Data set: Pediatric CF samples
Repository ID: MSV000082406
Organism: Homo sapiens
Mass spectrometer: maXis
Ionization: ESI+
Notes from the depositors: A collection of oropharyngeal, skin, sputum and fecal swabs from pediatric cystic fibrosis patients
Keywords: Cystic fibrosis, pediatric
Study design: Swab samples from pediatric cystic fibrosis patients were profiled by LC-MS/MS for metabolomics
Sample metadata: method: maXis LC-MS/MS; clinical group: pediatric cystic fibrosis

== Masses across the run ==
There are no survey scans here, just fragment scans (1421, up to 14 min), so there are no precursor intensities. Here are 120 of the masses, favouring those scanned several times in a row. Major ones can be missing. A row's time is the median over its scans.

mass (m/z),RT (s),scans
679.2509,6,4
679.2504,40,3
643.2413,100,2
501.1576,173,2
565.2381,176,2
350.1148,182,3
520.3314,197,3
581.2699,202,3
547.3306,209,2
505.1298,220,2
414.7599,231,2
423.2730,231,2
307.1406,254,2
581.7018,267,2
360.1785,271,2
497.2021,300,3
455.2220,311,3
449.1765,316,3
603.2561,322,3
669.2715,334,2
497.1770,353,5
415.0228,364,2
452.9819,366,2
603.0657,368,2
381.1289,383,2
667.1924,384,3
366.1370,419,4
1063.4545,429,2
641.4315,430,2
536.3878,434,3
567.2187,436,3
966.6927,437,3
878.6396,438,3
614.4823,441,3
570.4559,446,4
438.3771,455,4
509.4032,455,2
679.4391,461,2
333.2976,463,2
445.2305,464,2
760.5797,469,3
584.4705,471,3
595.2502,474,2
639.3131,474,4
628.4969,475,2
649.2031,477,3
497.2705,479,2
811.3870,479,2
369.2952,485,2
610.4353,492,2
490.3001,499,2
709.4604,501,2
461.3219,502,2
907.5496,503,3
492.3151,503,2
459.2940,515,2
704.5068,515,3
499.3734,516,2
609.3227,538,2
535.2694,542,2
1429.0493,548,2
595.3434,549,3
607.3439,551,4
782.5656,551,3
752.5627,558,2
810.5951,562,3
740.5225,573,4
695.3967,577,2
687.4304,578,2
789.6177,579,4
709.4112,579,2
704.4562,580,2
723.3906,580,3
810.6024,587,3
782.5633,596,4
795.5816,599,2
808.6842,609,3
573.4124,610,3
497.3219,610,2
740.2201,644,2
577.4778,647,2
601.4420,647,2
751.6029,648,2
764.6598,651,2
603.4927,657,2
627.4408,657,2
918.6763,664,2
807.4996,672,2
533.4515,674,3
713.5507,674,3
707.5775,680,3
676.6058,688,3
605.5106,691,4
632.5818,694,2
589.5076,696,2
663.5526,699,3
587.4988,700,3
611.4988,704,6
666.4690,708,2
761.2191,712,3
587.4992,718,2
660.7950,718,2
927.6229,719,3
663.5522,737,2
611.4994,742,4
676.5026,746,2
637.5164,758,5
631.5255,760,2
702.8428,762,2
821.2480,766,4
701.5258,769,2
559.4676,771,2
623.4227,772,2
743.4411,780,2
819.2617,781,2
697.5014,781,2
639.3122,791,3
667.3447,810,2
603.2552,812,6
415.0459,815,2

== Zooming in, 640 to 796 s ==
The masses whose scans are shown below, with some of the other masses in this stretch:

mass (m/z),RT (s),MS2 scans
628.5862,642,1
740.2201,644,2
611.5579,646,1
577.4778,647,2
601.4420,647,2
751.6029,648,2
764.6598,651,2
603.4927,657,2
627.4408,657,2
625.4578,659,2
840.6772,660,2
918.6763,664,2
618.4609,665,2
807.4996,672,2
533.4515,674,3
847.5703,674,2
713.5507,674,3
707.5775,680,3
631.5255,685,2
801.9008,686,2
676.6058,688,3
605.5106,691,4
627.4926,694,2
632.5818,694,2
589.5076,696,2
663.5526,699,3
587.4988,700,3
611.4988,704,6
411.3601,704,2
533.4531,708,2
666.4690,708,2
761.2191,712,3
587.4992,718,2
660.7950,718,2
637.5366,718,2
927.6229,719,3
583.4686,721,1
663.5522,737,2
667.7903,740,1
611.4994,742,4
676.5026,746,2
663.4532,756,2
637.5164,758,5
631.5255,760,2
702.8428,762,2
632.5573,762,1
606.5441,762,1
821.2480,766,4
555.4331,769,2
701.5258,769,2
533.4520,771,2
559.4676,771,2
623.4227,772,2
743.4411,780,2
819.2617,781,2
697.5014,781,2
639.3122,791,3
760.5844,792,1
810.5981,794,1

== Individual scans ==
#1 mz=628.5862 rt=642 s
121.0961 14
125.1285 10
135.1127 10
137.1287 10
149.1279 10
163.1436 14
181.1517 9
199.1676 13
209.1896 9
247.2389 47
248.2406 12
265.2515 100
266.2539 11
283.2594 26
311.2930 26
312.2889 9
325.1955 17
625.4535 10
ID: Ion formula probably C38H78NO5+.

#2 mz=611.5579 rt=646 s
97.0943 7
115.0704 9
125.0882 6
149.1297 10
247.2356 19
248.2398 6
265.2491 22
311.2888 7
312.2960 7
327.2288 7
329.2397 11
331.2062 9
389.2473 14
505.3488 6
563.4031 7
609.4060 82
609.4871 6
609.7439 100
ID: Ion formula probably C38H75O5+. Much of the strong signal is not assigned to this ion.

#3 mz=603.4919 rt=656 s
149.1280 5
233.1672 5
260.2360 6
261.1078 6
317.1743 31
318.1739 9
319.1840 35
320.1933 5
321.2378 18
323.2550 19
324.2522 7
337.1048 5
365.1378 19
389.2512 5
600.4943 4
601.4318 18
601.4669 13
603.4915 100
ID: Small ions: 149.1280 C6H17N2O2+. Formula: undetermined. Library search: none.

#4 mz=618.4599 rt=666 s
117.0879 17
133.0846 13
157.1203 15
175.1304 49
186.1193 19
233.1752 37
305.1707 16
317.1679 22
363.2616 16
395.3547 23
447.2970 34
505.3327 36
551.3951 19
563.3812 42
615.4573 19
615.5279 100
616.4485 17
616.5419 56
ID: Formula: undetermined. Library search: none.

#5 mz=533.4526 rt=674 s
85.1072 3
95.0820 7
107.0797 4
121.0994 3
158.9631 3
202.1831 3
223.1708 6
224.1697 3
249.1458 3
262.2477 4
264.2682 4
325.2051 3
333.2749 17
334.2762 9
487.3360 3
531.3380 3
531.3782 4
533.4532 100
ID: Ion formula C32H62NaO4+; adduct and structure open. This ion alone may not settle the call.

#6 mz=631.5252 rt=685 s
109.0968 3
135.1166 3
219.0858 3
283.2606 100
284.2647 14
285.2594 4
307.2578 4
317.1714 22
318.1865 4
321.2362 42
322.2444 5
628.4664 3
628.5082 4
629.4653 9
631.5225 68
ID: Ion formula probably C38H72NaO5+. This ion alone may not settle the call.

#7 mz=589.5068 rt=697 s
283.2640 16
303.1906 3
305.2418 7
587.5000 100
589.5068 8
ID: Ion formula probably C36H68NaO4+. The selected precursor is its M+2 isotope peak.

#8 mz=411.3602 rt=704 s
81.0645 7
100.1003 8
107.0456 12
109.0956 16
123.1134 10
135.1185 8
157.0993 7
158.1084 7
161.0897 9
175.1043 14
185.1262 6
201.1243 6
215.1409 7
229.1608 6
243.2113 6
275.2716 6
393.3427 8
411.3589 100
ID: Ion formula C29H47O+; adduct and structure open. A better scan would help confirm this.

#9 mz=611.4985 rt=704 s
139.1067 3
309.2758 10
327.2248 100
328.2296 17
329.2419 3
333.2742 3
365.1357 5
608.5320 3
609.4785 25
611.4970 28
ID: Ion formula probably C38H68NaO4+. This ion alone may not settle the call. Much of the strong signal is not assigned to this ion.

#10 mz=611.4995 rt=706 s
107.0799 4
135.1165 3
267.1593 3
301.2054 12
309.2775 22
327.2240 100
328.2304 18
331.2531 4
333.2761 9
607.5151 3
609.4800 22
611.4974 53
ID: Ion formula probably C38H68NaO4+. A better scan would help confirm this. Much of the strong signal is not assigned to this ion.

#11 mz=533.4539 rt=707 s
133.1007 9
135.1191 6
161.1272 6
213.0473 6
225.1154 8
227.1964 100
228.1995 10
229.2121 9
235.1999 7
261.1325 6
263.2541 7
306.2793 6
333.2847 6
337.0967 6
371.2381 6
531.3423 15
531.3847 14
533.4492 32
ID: Ion formula probably C32H62NaO4+. This ion alone may not settle the call. Much of the strong signal is not assigned to this ion.

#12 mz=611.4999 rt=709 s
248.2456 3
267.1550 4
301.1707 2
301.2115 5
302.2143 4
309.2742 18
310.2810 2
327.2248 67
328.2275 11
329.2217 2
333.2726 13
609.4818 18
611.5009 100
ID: Ion formula probably C38H68NaO4+. A better scan would help confirm this.

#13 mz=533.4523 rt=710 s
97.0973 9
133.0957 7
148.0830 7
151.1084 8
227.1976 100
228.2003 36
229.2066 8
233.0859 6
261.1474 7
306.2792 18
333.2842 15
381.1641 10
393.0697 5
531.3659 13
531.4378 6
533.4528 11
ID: Ion formula probably C32H62NaO4+. This ion alone may not settle the call. Much of the strong signal is not assigned to this ion.

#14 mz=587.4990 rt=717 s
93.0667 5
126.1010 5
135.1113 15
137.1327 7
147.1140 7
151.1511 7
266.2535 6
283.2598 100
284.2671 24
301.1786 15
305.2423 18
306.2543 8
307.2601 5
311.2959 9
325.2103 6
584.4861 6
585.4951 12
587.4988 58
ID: Ion formula probably C36H68NaO4+. Much of the strong signal is not assigned to this ion.

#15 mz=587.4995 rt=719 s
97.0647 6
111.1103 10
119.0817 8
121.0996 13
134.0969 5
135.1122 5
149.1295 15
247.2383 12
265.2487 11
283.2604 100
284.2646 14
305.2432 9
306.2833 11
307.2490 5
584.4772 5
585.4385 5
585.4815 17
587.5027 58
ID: Ion formula C36H68NaO4+; adduct and structure open.

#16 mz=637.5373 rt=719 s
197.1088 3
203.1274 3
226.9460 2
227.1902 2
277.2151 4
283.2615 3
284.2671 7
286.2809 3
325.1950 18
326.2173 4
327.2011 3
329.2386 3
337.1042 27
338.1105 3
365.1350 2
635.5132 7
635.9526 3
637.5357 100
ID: Ion formula probably C39H73O6+. A better scan would help confirm this.

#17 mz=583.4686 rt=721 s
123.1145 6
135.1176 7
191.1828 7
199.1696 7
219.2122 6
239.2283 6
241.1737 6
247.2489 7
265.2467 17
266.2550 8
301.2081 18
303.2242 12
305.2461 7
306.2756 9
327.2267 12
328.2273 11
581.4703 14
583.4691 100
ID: Ion formula probably C38H63O4+. A better scan would help confirm this.

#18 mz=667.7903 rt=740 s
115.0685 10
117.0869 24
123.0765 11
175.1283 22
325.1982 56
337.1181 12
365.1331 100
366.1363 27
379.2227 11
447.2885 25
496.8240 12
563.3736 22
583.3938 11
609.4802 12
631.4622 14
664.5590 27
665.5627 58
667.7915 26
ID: Formula: undetermined. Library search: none.

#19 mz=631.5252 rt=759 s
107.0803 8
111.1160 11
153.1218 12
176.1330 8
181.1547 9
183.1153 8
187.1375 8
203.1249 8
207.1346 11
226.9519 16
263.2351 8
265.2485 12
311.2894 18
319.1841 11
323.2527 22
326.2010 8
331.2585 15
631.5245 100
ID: Ion formula probably C38H72NaO5+. This ion alone may not settle the call.

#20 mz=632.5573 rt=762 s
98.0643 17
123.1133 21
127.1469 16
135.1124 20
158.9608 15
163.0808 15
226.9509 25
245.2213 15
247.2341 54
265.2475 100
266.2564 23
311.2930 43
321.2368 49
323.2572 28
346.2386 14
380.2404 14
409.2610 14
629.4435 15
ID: Ion formula probably C40H74NO4+. This ion alone may not settle the call. Much of the strong signal is not assigned to this ion.

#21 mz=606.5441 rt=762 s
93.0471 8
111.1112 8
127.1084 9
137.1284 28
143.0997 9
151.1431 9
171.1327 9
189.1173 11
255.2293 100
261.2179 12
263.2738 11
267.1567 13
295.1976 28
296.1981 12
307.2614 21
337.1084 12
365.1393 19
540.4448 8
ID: Ion formula probably C38H72NO4+. Much of the strong signal is not assigned to this ion.

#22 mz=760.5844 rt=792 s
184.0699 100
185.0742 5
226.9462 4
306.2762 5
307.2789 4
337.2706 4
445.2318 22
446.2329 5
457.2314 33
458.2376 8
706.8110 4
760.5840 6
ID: Ion formula C42H83NO8P+; adduct and structure open. A better scan would help confirm this.

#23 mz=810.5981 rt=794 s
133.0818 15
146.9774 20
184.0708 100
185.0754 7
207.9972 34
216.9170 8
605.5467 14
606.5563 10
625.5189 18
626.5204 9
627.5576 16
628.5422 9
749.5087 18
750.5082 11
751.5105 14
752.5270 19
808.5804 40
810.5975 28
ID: Ion formula C46H85NO8P+; adduct and structure open.

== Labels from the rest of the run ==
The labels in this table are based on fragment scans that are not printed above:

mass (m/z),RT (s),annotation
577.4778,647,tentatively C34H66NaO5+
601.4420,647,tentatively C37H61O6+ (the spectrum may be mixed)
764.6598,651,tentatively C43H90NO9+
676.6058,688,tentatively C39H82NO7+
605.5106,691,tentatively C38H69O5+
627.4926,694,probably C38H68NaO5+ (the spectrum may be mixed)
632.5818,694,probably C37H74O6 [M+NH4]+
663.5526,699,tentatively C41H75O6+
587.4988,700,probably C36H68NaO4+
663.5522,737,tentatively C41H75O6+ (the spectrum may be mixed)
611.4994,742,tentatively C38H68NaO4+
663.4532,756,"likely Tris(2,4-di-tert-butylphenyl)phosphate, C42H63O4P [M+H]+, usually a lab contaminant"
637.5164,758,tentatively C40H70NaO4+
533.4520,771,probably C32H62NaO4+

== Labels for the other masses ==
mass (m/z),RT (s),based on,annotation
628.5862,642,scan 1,tentatively C38H78NO5+
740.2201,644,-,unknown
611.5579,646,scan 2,tentatively C38H75O5+ (the spectrum may be mixed)
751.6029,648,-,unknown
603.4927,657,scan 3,unknown
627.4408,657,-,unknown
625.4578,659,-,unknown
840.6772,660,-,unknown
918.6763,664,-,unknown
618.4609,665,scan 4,unknown
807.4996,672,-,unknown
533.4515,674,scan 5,probably C32H62NaO4+
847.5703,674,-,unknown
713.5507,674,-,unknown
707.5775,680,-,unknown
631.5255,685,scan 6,tentatively C38H72NaO5+
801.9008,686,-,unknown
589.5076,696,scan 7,perhaps an isotope peak of C36H68NaO4+
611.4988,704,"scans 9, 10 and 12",tentatively C38H68NaO4+ (the spectrum may be mixed)
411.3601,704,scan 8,probably C29H47O+
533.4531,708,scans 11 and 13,tentatively C32H62NaO4+ (the spectrum may be mixed)
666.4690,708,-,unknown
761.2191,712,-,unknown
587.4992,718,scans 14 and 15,tentatively C36H68NaO4+ (the spectrum may be mixed)
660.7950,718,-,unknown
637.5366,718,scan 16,tentatively C39H73O6+
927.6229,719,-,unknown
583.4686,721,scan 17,tentatively C38H63O4+
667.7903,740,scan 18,unknown
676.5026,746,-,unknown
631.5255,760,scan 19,tentatively C38H72NaO5+
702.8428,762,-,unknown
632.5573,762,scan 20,tentatively C40H74NO4+ (the spectrum may be mixed)
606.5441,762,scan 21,tentatively C38H72NO4+ (the spectrum may be mixed)
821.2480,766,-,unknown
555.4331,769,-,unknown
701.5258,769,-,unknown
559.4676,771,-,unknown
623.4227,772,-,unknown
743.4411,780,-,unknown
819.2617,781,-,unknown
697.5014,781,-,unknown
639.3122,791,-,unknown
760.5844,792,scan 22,probably C42H83NO8P+
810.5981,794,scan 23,probably C46H85NO8P+